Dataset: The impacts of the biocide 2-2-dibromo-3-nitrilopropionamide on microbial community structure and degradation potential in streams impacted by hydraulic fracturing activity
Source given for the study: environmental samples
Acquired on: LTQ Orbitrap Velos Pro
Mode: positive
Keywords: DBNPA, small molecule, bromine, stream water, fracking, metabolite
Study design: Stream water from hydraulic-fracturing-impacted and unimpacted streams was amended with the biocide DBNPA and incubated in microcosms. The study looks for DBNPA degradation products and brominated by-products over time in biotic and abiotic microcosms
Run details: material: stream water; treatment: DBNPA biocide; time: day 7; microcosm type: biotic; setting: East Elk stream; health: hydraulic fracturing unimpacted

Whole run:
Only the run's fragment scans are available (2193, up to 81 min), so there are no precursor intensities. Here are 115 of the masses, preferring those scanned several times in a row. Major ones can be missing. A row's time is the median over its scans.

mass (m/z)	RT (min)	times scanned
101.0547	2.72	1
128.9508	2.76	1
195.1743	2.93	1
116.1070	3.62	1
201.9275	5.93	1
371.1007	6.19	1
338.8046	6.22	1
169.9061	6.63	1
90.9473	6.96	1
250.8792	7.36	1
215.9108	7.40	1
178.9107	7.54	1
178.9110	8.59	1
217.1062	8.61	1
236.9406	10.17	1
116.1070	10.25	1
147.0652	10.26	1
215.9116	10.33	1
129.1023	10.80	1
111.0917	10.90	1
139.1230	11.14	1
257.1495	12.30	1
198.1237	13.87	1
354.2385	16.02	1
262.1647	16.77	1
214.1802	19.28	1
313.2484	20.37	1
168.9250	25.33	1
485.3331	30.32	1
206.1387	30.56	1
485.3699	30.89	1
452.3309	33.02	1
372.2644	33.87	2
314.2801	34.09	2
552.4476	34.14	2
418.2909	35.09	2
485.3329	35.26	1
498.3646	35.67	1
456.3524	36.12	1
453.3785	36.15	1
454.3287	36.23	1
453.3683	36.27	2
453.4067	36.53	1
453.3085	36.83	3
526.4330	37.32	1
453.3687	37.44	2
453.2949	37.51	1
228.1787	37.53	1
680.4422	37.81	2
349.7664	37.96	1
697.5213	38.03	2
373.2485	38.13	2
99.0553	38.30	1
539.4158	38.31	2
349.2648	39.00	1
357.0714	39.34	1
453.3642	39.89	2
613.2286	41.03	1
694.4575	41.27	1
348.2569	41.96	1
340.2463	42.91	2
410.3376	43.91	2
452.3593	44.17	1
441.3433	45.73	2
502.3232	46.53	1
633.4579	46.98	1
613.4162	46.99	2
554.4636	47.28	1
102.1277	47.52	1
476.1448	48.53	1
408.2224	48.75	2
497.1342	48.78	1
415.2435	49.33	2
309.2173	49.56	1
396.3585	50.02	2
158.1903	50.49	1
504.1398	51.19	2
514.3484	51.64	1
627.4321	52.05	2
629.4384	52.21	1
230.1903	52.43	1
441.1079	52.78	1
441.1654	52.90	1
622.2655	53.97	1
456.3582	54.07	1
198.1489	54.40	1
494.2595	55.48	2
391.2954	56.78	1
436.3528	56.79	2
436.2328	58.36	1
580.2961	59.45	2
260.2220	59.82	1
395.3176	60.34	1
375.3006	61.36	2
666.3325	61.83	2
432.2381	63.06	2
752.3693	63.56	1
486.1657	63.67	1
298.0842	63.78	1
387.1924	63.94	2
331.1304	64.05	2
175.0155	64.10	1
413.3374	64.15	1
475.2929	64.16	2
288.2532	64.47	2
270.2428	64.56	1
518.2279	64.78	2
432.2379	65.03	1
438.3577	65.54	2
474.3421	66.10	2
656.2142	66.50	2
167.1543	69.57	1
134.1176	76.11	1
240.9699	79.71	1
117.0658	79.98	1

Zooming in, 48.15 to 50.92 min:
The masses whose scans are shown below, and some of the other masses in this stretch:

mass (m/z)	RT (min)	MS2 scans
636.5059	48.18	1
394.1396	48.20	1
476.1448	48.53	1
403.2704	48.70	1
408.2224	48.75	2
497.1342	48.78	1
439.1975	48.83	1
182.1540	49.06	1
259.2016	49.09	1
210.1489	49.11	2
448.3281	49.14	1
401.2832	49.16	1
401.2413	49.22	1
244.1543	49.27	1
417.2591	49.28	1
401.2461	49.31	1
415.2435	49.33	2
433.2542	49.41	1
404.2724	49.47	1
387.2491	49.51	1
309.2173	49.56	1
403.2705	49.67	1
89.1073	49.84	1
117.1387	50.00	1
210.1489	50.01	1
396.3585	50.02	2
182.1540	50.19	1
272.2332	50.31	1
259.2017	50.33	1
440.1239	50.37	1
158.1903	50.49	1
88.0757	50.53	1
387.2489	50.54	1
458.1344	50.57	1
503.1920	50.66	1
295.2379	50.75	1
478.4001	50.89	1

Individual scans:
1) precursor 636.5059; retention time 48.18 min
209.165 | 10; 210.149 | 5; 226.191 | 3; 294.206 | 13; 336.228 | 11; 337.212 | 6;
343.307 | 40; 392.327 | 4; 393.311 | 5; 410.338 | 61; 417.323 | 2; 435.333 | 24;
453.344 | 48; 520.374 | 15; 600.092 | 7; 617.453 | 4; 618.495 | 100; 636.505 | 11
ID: Mass differences fit H2O to 618.495.

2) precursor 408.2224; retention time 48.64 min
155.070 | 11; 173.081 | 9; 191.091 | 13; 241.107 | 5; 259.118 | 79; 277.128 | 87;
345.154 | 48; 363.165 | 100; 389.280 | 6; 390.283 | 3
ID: Likely formula C18H30O9 ([M+NH4]+, ion C18H34NO9+). Likely class: Carboxylic acids and derivatives.
Assigned peaks:
363.165 = C16H27O9+ (loss of C2H7N)
345.154 = C16H25O8+
277.128 = C12H21O7+
259.118 = C12H19O6+
191.091 = C8H15O5+
173.081 = C8H13O4+
155.070 = C8H11O3+
Candidates for C18H30O9 [M+NH4]+, with the chance of each:
CCOC(=O)CC(C)OC(=O)CC(C)OC(=O)CC(C)OC(=O)CC(C)O (in silico) 18%
something else 82%

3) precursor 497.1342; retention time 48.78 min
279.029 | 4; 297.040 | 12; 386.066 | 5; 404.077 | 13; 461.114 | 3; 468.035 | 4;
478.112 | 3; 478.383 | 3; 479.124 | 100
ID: Mass differences fit H2O to 479.124. Tentative formulas, best first: C28H21N2O7+, score 0.42; C20H25N4O9S+, score 0.11.

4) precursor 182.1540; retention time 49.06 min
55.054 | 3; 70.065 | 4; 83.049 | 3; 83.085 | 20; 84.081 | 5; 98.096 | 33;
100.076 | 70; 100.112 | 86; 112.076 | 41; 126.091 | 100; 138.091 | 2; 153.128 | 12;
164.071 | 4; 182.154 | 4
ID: Likely formula C11H19NO ([M+H]+, ion C11H20NO+).
Assigned peaks:
182.154 = C11H20NO+ precursor
153.128 = C10H17O+ (loss of CH3N)
126.091 = C7H12NO+ (loss of C4H8)
112.076 = C6H10NO+ (loss of C5H10)
100.112 = C6H14N+ (loss of C5H6O)
100.076 = C5H10NO+ (loss of C6H10)
98.096 = C6H12N+ (loss of C5H8O)
84.081 = C5H10N+ (loss of C6H10O)
83.085 = C6H11+ (loss of C5H9NO)

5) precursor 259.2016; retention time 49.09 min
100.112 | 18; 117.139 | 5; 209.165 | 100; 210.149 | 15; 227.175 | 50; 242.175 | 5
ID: Likely formula C13H26N2O3 ([M+H]+, ion C13H27N2O3+). Likely class: Fatty Acyls.
Assigned peaks:
242.175 = C13H24NO3+ (loss of NH3)
227.175 = C12H23N2O2+ (loss of CH4O)
210.149 = C12H20NO2+
209.165 = C12H21N2O+
117.139 = C6H17N2+
100.112 = C6H14N+
Candidates for C13H26N2O3 [M+H]+, with the chance of each:
methyl 6-(6-aminohexylamino)-6-oxohexanoate, COC(=O)CCCCC(=O)NCCCCCCN 47%
7-(6-aminohexylamino)-7-oxoheptanoic acid, NCCCCCCNC(=O)CCCCCC(=O)O 9%
something else 44%

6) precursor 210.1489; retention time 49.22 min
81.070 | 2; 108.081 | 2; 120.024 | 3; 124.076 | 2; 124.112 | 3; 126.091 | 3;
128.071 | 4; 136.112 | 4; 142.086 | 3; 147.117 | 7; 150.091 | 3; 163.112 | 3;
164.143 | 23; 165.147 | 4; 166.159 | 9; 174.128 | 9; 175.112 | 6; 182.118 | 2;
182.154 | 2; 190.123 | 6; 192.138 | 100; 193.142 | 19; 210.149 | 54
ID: Composition C12H20NO2+; not identified further.
Assigned peaks:
210.149 = C12H20NO2+ precursor
192.138 = C12H18NO+ (loss of H2O)
175.112 = C12H15O+ (loss of H2O + NH3)
174.128 = C12H16N+ (loss of 2 H2O)
166.159 = C11H20N+ (loss of CO2)
164.143 = C11H18N+ (loss of CH2O2)
147.117 = C11H15+ (loss of CH5NO2)
136.112 = C9H14N+ (loss of C3H6O2)
128.071 = C6H10NO2+ (loss of C6H10)

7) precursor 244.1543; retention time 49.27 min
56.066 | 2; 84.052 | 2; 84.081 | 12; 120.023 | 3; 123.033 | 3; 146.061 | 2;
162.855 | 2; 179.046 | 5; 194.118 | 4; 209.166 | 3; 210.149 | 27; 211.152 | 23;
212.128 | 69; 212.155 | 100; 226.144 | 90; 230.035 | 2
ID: Composition C12H22NO4+; not identified further.
Assigned peaks:
226.144 = C12H20NO3+ (loss of H2O)
212.128 = C11H18NO3+ (loss of CH4O)
194.118 = C11H16NO2+
84.081 = C5H10N+

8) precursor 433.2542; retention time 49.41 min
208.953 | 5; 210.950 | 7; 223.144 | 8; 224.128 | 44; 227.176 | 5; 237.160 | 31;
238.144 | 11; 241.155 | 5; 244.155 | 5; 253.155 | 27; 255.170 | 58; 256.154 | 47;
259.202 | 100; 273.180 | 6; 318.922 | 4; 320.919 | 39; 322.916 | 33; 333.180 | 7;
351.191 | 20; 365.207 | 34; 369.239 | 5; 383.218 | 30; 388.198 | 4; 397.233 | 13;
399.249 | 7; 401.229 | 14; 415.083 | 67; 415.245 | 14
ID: Mass differences fit H2O to 415.245, CH4O to 401.229, 2 H2O to 397.233.

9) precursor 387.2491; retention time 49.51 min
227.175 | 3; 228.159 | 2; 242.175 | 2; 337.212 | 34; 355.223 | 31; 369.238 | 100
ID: Likely formula C19H34N2O6 ([M+H]+, ion C19H35N2O6+).
Assigned peaks:
369.238 = C19H33N2O5+ (loss of H2O)
355.223 = C18H31N2O5+ (loss of CH4O)
337.212 = C18H29N2O4+
Candidates for C19H34N2O6 [M+H]+, with the chance of each:
COC(=O)CCCCC(=O)NCCCCCCNC(=O)CCCCC(=O)O (in silico) 14%
something else 86%

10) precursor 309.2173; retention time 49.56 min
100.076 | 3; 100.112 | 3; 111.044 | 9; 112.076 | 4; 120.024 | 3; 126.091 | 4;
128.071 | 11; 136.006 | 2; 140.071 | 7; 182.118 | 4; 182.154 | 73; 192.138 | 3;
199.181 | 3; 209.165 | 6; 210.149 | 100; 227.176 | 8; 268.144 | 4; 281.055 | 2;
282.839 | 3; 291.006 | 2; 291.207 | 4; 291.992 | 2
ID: Likely formula C17H28N2O3 ([M+H]+, ion C17H29N2O3+).
Assigned peaks:
227.176 = C12H23N2O2+ (loss of C5H6O)
210.149 = C12H20NO2+ (loss of C5H9NO)
209.165 = C12H21N2O+
182.154 = C11H20NO+
140.071 = C7H10NO2+
128.071 = C6H10NO2+
111.044 = C6H7O2+

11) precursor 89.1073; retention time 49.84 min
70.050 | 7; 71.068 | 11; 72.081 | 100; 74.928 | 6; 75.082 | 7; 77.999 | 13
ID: Likely formula C4H12N2 ([M+H]+, ion C4H13N2+). Likely class: Organonitrogen compounds.
Assigned peaks:
72.081 = C4H10N+ (loss of NH3)
Candidates for C4H12N2 [M+H]+, with the chance of each:
1,1-Dimethylethylenediamine, CN(C)CCN 7%
Putrescine, NCCCCN 4%
something else 89%

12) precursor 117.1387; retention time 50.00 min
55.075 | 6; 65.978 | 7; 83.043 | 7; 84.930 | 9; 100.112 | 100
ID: Likely formula C6H16N2 ([M+H]+, ion C6H17N2+). Likely class: Organonitrogen compounds.
Assigned peaks:
100.112 = C6H14N+ (loss of NH3)
Candidates for C6H16N2 [M+H]+, with the chance of each:
1,6-Hexanediamine, NCCCCCCN 32%
2-ethylbutane-1,3-diamine, CCC(CN)C(C)N 5%
N',N'-diethylethane-1,2-diamine, CCN(CC)CCN 4%
something else 59%

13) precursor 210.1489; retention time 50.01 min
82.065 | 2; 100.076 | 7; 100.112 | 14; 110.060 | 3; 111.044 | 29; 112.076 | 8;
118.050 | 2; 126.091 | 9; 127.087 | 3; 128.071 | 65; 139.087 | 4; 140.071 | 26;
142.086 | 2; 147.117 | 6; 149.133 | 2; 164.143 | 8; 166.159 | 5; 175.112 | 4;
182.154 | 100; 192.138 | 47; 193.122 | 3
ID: Composition C12H20NO2+; not identified further.
Assigned peaks:
192.138 = C12H18NO+ (loss of H2O)
182.154 = C11H20NO+ (loss of CO)
175.112 = C12H15O+ (loss of H2O + NH3)
166.159 = C11H20N+ (loss of CO2)
164.143 = C11H18N+ (loss of CH2O2)
147.117 = C11H15+ (loss of CH5NO2)
140.071 = C7H10NO2+ (loss of C5H10)
128.071 = C6H10NO2+ (loss of C6H10)
126.091 = C7H12NO+ (loss of C5H8O)
112.076 = C6H10NO+ (loss of C6H10O)
111.044 = C6H7O2+ (loss of C6H13N)
100.112 = C6H14N+
100.076 = C5H10NO+

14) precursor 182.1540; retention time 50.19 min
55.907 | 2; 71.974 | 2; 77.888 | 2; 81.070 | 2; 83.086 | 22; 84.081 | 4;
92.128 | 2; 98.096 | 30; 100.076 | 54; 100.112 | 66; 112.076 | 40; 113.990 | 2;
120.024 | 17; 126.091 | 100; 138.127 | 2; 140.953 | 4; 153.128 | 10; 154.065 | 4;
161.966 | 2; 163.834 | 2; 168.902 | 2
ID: Likely formula C11H19NO ([M+H]+, ion C11H20NO+).
Assigned peaks:
153.128 = C10H17O+ (loss of CH3N)
126.091 = C7H12NO+ (loss of C4H8)
112.076 = C6H10NO+ (loss of C5H10)
100.112 = C6H14N+ (loss of C5H6O)
100.076 = C5H10NO+ (loss of C6H10)
98.096 = C6H12N+ (loss of C5H8O)
83.086 = C6H11+ (loss of C5H9NO)

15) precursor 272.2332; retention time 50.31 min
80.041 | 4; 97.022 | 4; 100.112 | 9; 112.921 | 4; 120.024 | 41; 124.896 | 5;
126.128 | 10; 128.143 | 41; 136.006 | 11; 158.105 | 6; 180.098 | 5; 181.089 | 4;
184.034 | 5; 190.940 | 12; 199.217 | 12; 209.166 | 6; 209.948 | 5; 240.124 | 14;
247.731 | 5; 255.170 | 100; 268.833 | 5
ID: Fragments with one fitting formula: 128.143 C8H18N+, 126.128 C8H16N+, 100.112 C6H14N+.

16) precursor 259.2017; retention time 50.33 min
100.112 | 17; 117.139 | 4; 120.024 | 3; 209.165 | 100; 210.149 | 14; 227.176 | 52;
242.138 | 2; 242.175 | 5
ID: Composition C13H27N2O3+; not identified further. Likely class: Fatty Acyls. Possibly formed in the source.
Assigned peaks:
242.175 = C13H24NO3+ (loss of NH3)
227.176 = C12H23N2O2+ (loss of CH4O)
210.149 = C12H20NO2+
209.165 = C12H21N2O+
100.112 = C6H14N+

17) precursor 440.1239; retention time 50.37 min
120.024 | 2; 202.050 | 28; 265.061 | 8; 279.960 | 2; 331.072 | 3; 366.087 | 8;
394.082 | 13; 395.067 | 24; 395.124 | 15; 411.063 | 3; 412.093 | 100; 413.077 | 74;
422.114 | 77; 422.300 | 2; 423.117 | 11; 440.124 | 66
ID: Likely formula C25H17N3O5 ([M+H]+, ion C25H18N3O5+).
Assigned peaks:
440.124 = C25H18N3O5+ precursor
422.114 = C25H16N3O4+ (loss of H2O)
412.093 = C23H14N3O5+ (loss of C2H4)
395.124 = C24H17N3O3+•
394.082 = C23H12N3O4+ (loss of C2H6O)
366.087 = C22H12N3O3+ (loss of C3H6O2)
265.061 = C15H9N2O3+
202.050 = C11H8NO3+

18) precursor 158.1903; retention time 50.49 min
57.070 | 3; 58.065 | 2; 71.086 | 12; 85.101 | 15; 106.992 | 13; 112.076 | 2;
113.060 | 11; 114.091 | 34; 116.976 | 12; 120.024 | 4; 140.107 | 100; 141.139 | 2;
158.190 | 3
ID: Best ion formula, uncertain: C10H24N+. Some main peaks are unassigned, so the spectrum may be mixed.

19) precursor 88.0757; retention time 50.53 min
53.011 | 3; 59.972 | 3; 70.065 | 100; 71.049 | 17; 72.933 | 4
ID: Likely formula C4H9NO ([M+H]+, ion C4H10NO+).
Assigned peaks:
71.049 = C4H7O+ (loss of NH3)
70.065 = C4H8N+ (loss of H2O)
Candidates for C4H9NO [M+H]+, with the chance of each:
2-methylazetidin-2-ol, CC1(O)CCN1 18%
3-aminobut-3-en-2-ol, C=C(N)C(C)O 17%
3-methylazetidin-2-ol, CC1CNC1O 6%
something else 59%

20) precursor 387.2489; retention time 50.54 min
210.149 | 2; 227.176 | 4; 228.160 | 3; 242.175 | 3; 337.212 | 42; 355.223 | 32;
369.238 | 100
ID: Likely formula C19H34N2O6 ([M+H]+, ion C19H35N2O6+).
Assigned peaks:
369.238 = C19H33N2O5+ (loss of H2O)
355.223 = C18H31N2O5+ (loss of CH4O)
337.212 = C18H29N2O4+
Candidates for C19H34N2O6 [M+H]+, with the chance of each:
COC(=O)CCCCC(=O)NCCCCCCNC(=O)CCCCC(=O)O (in silico) 14%
something else 86%

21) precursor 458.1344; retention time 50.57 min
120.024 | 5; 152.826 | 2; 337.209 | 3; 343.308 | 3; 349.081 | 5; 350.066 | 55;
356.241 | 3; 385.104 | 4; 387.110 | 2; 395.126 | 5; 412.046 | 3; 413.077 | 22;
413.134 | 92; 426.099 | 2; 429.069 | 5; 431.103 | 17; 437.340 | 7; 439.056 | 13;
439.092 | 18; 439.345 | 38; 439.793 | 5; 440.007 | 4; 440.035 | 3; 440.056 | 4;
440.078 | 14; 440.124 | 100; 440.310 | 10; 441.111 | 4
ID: Mass differences fit H2O to 440.124, C2H7N to 413.077. Tentative formulas, best first: C25H20N3O6+, score 0.76. Top candidate: [M+H]+ of C25H19N3O6. Assuming C25H20N3O6+: assigned ions: 441.111 C25H17N2O6+, 440.124 C25H18N3O5+, 413.077 C23H13N2O6+, 350.066 C19H12NO6+, 349.081 C19H13N2O5+.

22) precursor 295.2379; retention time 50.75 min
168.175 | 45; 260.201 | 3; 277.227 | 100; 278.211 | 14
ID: Composition C17H31N2O2+; not identified further.
Assigned peaks:
278.211 = C17H28NO2+ (loss of NH3)
277.227 = C17H29N2O+ (loss of H2O)
168.175 = C11H22N+

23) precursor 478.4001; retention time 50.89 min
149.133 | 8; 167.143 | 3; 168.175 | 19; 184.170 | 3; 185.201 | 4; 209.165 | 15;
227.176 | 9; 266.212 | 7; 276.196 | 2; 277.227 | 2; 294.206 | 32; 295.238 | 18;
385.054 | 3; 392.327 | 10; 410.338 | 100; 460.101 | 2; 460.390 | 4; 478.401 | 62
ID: Likely formula C28H51N3O3 ([M+H]+, ion C28H52N3O3+).
Assigned peaks:
478.401 = C28H52N3O3+ precursor
460.390 = C28H50N3O2+ (loss of H2O)
410.338 = C23H44N3O3+ (loss of C5H8)
392.327 = C23H42N3O2+ (loss of C5H10O)
295.238 = C17H31N2O2+
294.206 = C17H28NO3+
266.212 = C16H28NO2+
227.176 = C12H23N2O2+
209.165 = C12H21N2O+
185.201 = C11H25N2+
168.175 = C11H22N+
149.133 = C11H17+

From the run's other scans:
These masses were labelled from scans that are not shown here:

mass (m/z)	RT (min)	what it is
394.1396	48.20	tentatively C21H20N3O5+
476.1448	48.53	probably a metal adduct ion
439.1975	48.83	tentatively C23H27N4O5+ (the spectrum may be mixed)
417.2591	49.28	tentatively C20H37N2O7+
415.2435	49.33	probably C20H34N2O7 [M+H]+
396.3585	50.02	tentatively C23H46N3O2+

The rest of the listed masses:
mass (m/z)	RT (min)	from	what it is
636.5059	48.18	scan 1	unknown
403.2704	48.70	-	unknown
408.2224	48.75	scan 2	probably C18H30O9 [M+NH4]+
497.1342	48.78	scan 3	unknown
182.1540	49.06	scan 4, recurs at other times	probably C11H19NO [M+H]+ (perhaps background, or a peak's tail)
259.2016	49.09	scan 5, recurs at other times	probably C13H26N2O3 [M+H]+ (perhaps background, or a peak's tail)
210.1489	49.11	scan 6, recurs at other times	C12H20NO2+ (perhaps background, or a peak's tail)
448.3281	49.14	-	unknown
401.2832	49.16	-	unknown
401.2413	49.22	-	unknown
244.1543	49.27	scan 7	C12H22NO4+
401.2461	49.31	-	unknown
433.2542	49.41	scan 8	unknown
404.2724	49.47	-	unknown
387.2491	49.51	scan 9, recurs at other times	probably C19H34N2O6 [M+H]+ (perhaps background, or a peak's tail)
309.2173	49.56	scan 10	probably C17H28N2O3 [M+H]+
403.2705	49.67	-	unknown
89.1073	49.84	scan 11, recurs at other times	probably C4H12N2 [M+H]+ (perhaps background, or a peak's tail)
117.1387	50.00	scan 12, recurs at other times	probably C6H16N2 [M+H]+ (perhaps background, or a peak's tail)
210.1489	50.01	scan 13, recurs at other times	C12H20NO2+ (perhaps background, or a peak's tail)
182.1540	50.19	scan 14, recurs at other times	probably C11H19NO [M+H]+ (perhaps background, or a peak's tail)
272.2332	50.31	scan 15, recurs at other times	unknown (perhaps background, or a peak's tail)
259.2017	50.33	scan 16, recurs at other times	C13H27N2O3+ (perhaps background, or a peak's tail)
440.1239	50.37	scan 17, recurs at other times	probably C25H17N3O5 [M+H]+ (perhaps background, or a peak's tail)
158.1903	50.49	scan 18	tentatively C10H24N+ (the spectrum may be mixed)
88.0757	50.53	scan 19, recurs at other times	probably C4H9NO [M+H]+ (perhaps background, or a peak's tail)
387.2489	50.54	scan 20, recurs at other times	probably C19H34N2O6 [M+H]+ (perhaps background, or a peak's tail)
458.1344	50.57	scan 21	unknown
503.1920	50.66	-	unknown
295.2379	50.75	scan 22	C17H31N2O2+
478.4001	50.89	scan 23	probably C28H51N3O3 [M+H]+